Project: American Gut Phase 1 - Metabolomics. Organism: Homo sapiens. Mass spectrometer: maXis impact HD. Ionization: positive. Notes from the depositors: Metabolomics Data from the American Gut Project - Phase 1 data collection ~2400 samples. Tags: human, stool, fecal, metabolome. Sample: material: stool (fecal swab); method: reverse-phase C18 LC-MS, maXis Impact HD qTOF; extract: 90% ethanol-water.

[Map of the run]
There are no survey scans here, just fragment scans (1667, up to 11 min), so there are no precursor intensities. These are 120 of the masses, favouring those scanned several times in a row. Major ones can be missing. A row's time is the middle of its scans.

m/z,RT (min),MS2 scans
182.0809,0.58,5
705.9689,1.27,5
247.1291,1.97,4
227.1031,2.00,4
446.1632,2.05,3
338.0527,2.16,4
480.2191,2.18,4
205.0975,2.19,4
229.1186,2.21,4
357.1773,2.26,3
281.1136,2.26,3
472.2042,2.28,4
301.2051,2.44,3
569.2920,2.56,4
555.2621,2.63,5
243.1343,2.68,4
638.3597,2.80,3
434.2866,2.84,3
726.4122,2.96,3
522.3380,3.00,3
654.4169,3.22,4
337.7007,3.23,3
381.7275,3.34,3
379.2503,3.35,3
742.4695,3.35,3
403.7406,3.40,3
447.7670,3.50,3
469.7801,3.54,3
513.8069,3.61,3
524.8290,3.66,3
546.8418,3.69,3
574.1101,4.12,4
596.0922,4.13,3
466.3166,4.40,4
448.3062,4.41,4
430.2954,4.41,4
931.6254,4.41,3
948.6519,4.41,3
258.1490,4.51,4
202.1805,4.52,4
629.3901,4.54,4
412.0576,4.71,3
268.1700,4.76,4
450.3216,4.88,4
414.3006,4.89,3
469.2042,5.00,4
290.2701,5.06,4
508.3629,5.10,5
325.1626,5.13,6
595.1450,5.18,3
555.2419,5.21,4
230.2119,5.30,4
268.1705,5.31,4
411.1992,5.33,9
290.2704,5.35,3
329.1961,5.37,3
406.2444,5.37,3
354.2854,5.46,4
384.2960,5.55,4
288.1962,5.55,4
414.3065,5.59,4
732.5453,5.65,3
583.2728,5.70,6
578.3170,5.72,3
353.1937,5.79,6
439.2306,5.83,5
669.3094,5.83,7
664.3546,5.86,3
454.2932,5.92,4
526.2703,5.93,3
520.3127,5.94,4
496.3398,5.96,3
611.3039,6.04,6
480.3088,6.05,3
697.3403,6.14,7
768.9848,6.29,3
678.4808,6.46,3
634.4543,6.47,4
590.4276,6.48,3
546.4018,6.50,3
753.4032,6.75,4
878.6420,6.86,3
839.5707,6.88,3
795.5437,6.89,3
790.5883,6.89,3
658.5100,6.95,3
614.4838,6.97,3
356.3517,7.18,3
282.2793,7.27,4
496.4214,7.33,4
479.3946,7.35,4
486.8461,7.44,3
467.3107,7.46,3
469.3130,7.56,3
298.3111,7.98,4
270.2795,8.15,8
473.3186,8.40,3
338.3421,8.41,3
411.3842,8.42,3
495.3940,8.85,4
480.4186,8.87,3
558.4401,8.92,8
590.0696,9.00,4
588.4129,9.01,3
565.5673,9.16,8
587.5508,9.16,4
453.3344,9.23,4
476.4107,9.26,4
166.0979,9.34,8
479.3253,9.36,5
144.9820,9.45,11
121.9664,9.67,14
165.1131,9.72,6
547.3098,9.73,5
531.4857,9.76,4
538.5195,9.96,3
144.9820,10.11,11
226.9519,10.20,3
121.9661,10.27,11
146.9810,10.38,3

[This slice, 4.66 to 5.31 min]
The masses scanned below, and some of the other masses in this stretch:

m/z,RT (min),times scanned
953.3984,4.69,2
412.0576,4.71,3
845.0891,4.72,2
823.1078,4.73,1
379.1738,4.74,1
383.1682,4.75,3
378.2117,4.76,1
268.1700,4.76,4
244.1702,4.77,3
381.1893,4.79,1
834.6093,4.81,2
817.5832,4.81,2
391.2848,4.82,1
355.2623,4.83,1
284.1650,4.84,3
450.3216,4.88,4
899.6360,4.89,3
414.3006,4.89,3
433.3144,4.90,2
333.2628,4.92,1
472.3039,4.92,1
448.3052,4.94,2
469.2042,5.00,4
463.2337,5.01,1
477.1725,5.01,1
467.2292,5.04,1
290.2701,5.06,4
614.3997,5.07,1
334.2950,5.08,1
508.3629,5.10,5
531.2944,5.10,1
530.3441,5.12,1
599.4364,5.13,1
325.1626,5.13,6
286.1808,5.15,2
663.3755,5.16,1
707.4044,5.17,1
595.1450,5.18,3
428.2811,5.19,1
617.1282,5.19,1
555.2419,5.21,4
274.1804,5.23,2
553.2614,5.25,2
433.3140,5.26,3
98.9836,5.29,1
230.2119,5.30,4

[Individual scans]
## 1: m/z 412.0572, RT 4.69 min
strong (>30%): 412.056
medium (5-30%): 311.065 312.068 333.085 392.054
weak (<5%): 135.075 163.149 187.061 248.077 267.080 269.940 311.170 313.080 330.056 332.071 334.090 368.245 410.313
C17H13F3N3O4S+; most likely C17H12F3N3O4S as [M+H]+. No structure assigned.

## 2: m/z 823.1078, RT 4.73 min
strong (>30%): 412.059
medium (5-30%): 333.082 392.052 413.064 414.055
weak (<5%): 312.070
Comes out with scan 1, and the two masses fit one molecule, C17H12F3N3O4S, as [M+H]+ there and [2M+H]+ here. That would make the ion C34H25F6N6O8S2+.

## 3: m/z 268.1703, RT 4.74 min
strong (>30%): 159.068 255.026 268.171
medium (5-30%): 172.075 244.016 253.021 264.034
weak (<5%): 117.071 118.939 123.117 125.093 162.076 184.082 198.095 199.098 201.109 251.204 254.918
C18H22NO+; most likely C18H21NO as [M+H]+. No structure assigned.

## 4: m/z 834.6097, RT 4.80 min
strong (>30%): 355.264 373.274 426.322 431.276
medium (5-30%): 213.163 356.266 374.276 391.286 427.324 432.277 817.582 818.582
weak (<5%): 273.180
Composition C48H84NO10+; not identified further. (p = 0.97). Class: Steroids and steroid derivatives.
Peaks:
- 213.163 C16H21+
- 355.264 C24H35O2+
- 373.274 C24H37O3+
- 426.322 C24H44NO5+
- 431.276 C26H39O5+
- 817.582 C48H81O10+

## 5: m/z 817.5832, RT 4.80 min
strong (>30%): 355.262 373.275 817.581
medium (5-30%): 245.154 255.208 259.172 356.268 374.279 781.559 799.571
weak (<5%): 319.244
Composition C48H81O10+; not identified further. (p = 1.00).
Peaks:
- 245.154 C16H21O2+
- 355.262 C24H35O2+
- 373.275 C24H37O3+
- 781.559 C48H77O8+
- 799.571 C48H79O9+
- 817.581 C48H81O10+ precursor

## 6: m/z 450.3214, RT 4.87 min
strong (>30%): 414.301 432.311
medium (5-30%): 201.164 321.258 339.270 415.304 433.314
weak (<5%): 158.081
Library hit: Glycoursodeoxycholic acid; C26H43NO5; [M+H]+; O=C(O)CNC(=O)CCC(C)C1CCC2C3C(O)CC4CC(O)CCC4(C)C3CCC12C. Belongs to Lipids and lipid-like molecules > Steroids and steroid derivatives.
Peaks:
- 158.081 C7H12NO3+ (*C(C)CCC(=O)NCC(=O)O)
- 201.164 C15H21+
- 321.258 C24H33+
- 339.270 C24H35O+
- 414.301 C26H40NO3+
- 432.311 C26H42NO4+

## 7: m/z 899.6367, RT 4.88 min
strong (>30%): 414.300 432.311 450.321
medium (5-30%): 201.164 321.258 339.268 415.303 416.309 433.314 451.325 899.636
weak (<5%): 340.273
Appears at about the same time as scan 6, and the two masses fit one molecule, C26H43NO5, as [M+H]+ there and [2M+H]+ here. So this ion is probably C52H87N2O10+.
Peaks:
- 201.164 C15H21+
- 321.258 C24H33+
- 339.268 C24H35O+
- 414.300 C26H40NO3+
- 432.311 C26H42NO4+
- 450.321 C26H44NO5+
- 899.636 C52H87N2O10+ precursor

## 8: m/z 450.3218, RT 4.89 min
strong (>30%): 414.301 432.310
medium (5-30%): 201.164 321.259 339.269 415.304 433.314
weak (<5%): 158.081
Neutral formula C26H43NO5 ([M+H]+); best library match Glycoursodeoxycholic acid, SMILES CC(CCC(=O)NCC(=O)O)C1CCC2C3C(O)CC4CC(O)CCC4(C)C3CCC12C. Regioisomers cannot be ruled out by MS2. Compound class: Lipids and lipid-like molecules / Steroids and steroid derivatives.
Peaks:
- 158.081 C7H12NO3+ (*C(C)CCC(=O)NCC(=O)O)
- 201.164 C15H21+
- 321.259 C24H33+
- 339.269 C24H35O+
- 414.301 C26H40NO3+
- 432.310 C26H42NO4+

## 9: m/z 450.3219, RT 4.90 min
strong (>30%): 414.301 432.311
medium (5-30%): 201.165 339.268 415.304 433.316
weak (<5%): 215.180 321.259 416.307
Putatively Glycoursodeoxycholic acid (C26H43NO5, [M+H]+): CC(CCC(=O)NCC(=O)O)C1CCC2C3C(O)CC4CC(O)CCC4(C)C3CCC12C. Compound class: Lipids and lipid-like molecules > Steroids and steroid derivatives.
Peaks:
- 215.180 C16H23+
- 321.259 C24H33+
- 339.268 C24H35O+
- 414.301 C26H40NO3+
- 432.311 C26H42NO4+

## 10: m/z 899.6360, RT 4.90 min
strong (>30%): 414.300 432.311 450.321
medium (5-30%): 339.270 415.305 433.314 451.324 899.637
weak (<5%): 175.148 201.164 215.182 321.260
Comes out with scan 6, and together they fit one molecule, C26H43NO5, as [M+H]+ there and [2M+H]+ here. So this ion is probably C52H87N2O10+.
Peaks:
- 175.148 C13H19+
- 201.164 C15H21+
- 339.270 C24H35O+
- 414.300 C26H40NO3+
- 432.311 C26H42NO4+
- 450.321 C26H44NO5+
- 899.637 C52H87N2O10+ precursor

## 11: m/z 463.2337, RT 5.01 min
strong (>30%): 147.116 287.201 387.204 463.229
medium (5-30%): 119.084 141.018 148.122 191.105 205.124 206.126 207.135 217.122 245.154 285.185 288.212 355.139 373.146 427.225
Best ion formula, uncertain: C25H35O8+. This scan alone may not settle the call. (p = 0.89).
Peaks:
- 141.018 C6H5O4+
- 147.116 C11H15+
- 191.105 C12H15O2+
- 217.122 C14H17O2+
- 245.154 C16H21O2+
- 285.185 C19H25O2+
- 287.201 C19H27O2+
- 355.139 C17H23O8+
- 463.229 C25H35O8+ precursor

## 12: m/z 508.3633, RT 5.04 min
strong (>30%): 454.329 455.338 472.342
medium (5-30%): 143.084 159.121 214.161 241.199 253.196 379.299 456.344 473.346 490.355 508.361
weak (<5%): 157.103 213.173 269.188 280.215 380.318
C29H50NO6+; most likely C29H49NO6 as [M+H]+. No structure assigned. (p = 0.95). Class: Steroids and steroid derivatives.
Peaks:
- 143.084 C11H11+
- 253.196 C19H25+
- 269.188 C19H25O+
- 379.299 C27H39O+
- 454.329 C29H44NO3+
- 472.342 C29H46NO4+
- 508.361 C29H50NO6+ precursor

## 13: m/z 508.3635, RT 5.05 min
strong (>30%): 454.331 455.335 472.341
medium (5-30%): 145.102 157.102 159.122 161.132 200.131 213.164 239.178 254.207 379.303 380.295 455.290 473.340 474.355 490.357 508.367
C29H50NO6+; most likely C29H49NO6 as [M+H]+. No structure assigned. (p = 0.94). Class: Steroids and steroid derivatives.
Peaks:
- 145.102 C11H13+
- 161.132 C12H17+
- 213.164 C16H21+
- 239.178 C18H23+
- 379.303 C20H43O6+
- 380.295 C26H38NO+
- 454.331 C29H44NO3+
- 472.341 C29H46NO4+
- 508.367 C29H50NO6+ precursor

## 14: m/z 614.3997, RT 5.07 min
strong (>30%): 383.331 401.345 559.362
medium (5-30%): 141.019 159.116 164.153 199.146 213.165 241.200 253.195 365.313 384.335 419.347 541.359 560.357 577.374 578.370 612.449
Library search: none. Formula: undetermined. Fragments with one fitting formula: 159.116 C12H15+, 141.019 C6H5O4+.

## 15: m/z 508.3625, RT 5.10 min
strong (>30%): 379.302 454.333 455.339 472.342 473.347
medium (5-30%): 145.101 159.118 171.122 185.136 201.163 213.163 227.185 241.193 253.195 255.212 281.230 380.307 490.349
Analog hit: trihydroxycholestanoic acid | CC(CCCC(C)C1CCC2C3C(O)CC4CC(O)CCC4(C)C3CC(O)C12C)C(=O)O | [M+H]+ | delta +57.0215 | +C2H3NO. (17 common, 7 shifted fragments) Formula C29H49NO6, [M+H]+. Treat the relationship as a lead only.
Peaks:
- 145.101 C11H13+
- 201.163 C15H21+
- 213.163 C16H21+
- 241.193 C18H25+
- 253.195 C19H25+
- 454.333 C29H44NO3+
- 455.339 C29H45NO3+•
- 472.342 C29H46NO4+

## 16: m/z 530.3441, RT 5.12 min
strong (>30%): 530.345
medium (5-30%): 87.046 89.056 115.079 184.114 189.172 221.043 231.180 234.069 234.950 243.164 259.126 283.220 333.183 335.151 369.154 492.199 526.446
Elutes with scan 12, and together they fit one molecule, C29H49NO6, as [M+H]+ there and [M+Na]+ here. So this ion is probably C29H49NNaO6+.

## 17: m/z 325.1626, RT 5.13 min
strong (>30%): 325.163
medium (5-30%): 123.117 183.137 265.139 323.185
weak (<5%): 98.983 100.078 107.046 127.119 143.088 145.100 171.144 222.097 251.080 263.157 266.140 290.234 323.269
Best ion formula, uncertain: C15H26NaO6+. This scan alone may not settle the call.

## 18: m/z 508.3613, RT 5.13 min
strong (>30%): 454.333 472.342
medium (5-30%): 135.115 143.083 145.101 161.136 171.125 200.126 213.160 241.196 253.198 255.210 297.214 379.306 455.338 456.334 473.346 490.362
C29H50NO6+; most likely C29H49NO6 as [M+H]+. No structure assigned. (p = 0.93). Class: Steroids and steroid derivatives.
Peaks:
- 145.101 C11H13+
- 241.196 C18H25+
- 255.210 C19H27+
- 379.306 C20H43O6+
- 454.333 C29H44NO3+
- 456.334 C25H46NO6+
- 472.342 C29H46NO4+

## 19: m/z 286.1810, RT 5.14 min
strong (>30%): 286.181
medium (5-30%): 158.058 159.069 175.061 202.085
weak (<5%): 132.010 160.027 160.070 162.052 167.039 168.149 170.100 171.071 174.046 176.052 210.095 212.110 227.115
Best ion formula, uncertain: C18H24NO2+.

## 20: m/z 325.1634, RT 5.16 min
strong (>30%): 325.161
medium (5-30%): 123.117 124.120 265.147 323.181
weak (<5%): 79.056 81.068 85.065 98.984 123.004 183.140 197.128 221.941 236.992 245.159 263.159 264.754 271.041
Best ion formula, uncertain: C15H26NaO6+. This scan alone may not settle the call.

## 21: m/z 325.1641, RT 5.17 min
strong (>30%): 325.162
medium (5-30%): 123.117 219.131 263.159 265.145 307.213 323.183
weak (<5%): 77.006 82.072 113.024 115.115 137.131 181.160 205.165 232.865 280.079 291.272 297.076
Best ion formula, uncertain: C15H26NaO6+. This scan alone may not settle the call.

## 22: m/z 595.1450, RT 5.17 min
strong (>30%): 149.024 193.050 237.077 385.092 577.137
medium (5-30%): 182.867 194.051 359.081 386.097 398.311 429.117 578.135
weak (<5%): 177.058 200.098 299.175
Tentatively O=C(O)c1ccc(C(=O)OCCOC(=O)c2ccc(C(=O)OCCOC(=O)c3ccc(C(=O)OCCO)cc3)cc2)cc1 (C30H26O13, [M+H]+). (p = 0.58).
Chance of each structure for C30H26O13 [M+H]+:
- O=C(O)c1ccc(C(=O)OCCOC(=O)c2ccc(C(=O)OCCOC(=O)c3ccc(C(=O)OCCO)cc3)cc2)cc1: 0.58
- not listed: 0.42
Peaks:
- 149.024 C8H5O3+
- 193.050 C10H9O4+
- 237.077 C12H13O5+
- 385.092 C20H17O8+
- 429.117 C22H21O9+

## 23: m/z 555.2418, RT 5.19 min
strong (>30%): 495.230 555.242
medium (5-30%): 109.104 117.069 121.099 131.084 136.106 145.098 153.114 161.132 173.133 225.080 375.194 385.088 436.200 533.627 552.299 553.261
Best ion formula, uncertain: C25H40NaO12+. This scan alone may not settle the call.

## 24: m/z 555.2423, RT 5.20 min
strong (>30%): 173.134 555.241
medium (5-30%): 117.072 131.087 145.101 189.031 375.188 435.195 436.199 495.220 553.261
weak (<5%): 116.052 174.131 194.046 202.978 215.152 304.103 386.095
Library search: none. Formula: undetermined. Precursor loses C2H4O2 to 495.220. Fragments with one fitting formula: 145.101 C11H13+.

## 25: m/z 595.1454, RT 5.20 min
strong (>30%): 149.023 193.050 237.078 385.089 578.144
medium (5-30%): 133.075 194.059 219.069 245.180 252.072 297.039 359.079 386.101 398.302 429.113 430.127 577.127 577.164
C30H27O13+; most likely C30H26O13 as [M+H]+. No structure assigned. (p = 0.81).
Chance of each structure for C30H26O13 [M+H]+:
- O=C(O)c1ccc(C(=O)OCCOC(=O)c2ccc(C(=O)OCCOC(=O)c3ccc(C(=O)OCCO)cc3)cc2)cc1: 0.38
- O=C(O)c1ccc(C(=O)OCCOCCOCCOC(=O)c2ccc(C(=O)OC(=O)c3cccc(C(=O)O)c3)cc2)cc1: 0.09
- not listed: 0.53
Peaks:
- 149.023 C8H5O3+
- 193.050 C10H9O4+
- 297.039 C16H9O6+
- 385.089 C20H17O8+
- 386.101 C20H18O8+•
- 429.113 C29H17O4+
- 430.127 C22H22O9+•
- 578.144 C30H26O12+•

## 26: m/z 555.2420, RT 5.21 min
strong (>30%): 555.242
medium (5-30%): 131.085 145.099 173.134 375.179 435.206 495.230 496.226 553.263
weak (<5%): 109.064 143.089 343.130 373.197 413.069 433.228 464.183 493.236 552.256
Best ion formula, uncertain: C25H40NaO12+. This scan alone may not settle the call.

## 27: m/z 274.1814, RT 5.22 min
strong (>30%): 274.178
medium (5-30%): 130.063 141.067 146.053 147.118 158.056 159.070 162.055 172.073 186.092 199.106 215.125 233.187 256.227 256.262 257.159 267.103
Best ion formula, uncertain: C17H24NO2+. This scan alone may not settle the call.

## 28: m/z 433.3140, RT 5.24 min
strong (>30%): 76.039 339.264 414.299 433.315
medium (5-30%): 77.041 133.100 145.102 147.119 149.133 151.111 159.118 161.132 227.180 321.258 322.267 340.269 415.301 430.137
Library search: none. Formula: undetermined. Fragments with one fitting formula: 161.132 C12H17+, 145.102 C11H13+, 76.039 C2H6NO2+.

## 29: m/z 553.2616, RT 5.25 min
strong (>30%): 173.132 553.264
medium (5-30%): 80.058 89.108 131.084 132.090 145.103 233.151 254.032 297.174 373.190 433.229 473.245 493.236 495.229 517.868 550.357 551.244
Composition C26H42NaO11+; not identified further. This scan alone may not settle the call.

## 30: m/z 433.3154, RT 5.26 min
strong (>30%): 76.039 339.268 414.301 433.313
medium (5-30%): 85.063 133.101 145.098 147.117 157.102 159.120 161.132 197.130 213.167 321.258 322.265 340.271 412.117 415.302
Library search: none. Formula: undetermined. Fragments with one fitting formula: 161.132 C12H17+, 147.117 C11H15+, 76.039 C2H6NO2+.

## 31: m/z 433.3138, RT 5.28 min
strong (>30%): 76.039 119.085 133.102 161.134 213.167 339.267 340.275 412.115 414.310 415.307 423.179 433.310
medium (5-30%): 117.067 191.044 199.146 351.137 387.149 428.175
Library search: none. Formula: undetermined. Fragments with one fitting formula: 119.085 C9H11+, 76.039 C2H6NO2+.

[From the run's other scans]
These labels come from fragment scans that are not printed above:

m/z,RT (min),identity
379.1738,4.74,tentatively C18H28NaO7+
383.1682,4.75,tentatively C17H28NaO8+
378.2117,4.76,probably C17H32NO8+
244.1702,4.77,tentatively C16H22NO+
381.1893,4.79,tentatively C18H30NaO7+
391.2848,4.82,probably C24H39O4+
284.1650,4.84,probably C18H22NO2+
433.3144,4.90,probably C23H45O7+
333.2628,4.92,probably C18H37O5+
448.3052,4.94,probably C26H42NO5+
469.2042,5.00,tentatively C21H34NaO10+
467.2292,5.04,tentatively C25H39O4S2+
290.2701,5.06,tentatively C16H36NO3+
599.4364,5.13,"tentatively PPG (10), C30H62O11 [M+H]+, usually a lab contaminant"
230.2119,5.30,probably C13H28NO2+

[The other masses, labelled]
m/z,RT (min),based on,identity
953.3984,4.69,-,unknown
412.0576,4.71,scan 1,probably C17H12F3N3O4S [M+H]+
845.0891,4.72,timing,probably [2M+Na]+ of the molecule that gives 412.0576 (C17H12F3N3O4S)
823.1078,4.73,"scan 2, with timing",probably [2M+H]+ of the molecule that gives 412.0576 (C17H12F3N3O4S)
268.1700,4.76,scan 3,probably C18H21NO [M+H]+
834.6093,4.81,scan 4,C48H84NO10+
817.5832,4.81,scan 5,C48H81O10+
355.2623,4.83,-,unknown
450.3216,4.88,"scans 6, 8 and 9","putatively Glycoursodeoxycholic acid, C26H43NO5 [M+H]+"
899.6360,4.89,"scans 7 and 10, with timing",probably [2M+H]+ of the molecule that gives 450.3216 (putatively Glycoursodeoxycholic acid)
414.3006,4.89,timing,probably [M+H-2H2O]+ of the molecule that gives 450.3216 (putatively Glycoursodeoxycholic acid)
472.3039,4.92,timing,probably [M+Na]+ of the molecule that gives 450.3216 (putatively Glycoursodeoxycholic acid)
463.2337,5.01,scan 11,tentatively C25H35O8+
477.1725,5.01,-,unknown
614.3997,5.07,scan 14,unknown
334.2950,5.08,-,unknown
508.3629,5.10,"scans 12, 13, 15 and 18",probably C29H49NO6 [M+H]+
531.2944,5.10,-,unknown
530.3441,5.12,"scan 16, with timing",probably [M+Na]+ of the molecule that gives 508.3629 (C29H49NO6)
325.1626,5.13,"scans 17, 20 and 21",tentatively C15H26NaO6+
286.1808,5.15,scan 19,tentatively C18H24NO2+
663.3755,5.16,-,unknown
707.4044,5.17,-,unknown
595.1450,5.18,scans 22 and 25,"tentatively O=C(O)c1ccc(C(=O)OCCOC(=O)c2ccc(C(=O)OCCOC(=O)c3ccc(C(=O)OCCO)cc3)cc2)cc1, C30H26O13 [M+H]+, usually a lab contaminant"
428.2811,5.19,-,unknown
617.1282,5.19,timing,"probably [M+Na]+ of the molecule that gives 595.1450 (C30H26O13), usually a lab contaminant"
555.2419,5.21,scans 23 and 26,tentatively C25H40NaO12+
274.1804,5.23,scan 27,tentatively C17H24NO2+
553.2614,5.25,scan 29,probably C26H42NaO11+
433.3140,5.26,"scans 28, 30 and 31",unknown
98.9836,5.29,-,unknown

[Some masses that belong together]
- At 4.71 min, 3 masses probably come from one molecule, C17H12F3N3O4S: 412.0576 [M+H]+, 823.1078 [2M+H]+ and 845.0891 [2M+Na]+.
- At 4.88 min, 4 masses probably come from one molecule, putatively Glycoursodeoxycholic acid (C26H43NO5): 450.3216 [M+H]+, 472.3039 [M+Na]+, 414.3006 [M+H-2H2O]+ and 899.6360 [2M+H]+.
- At 5.10 min, 2 masses probably come from one molecule, C29H49NO6: 508.3629 [M+H]+ and 530.3441 [M+Na]+.
- At 5.18 min, 2 masses probably come from one molecule, tentatively O=C(O)c1ccc(C(=O)OCCOC(=O)c2ccc(C(=O)OCCOC(=O)c3ccc(C(=O)OCCO)cc3)cc2)cc1 (C30H26O13), usually a lab contaminant: 595.1450 [M+H]+ and 617.1282 [M+Na]+.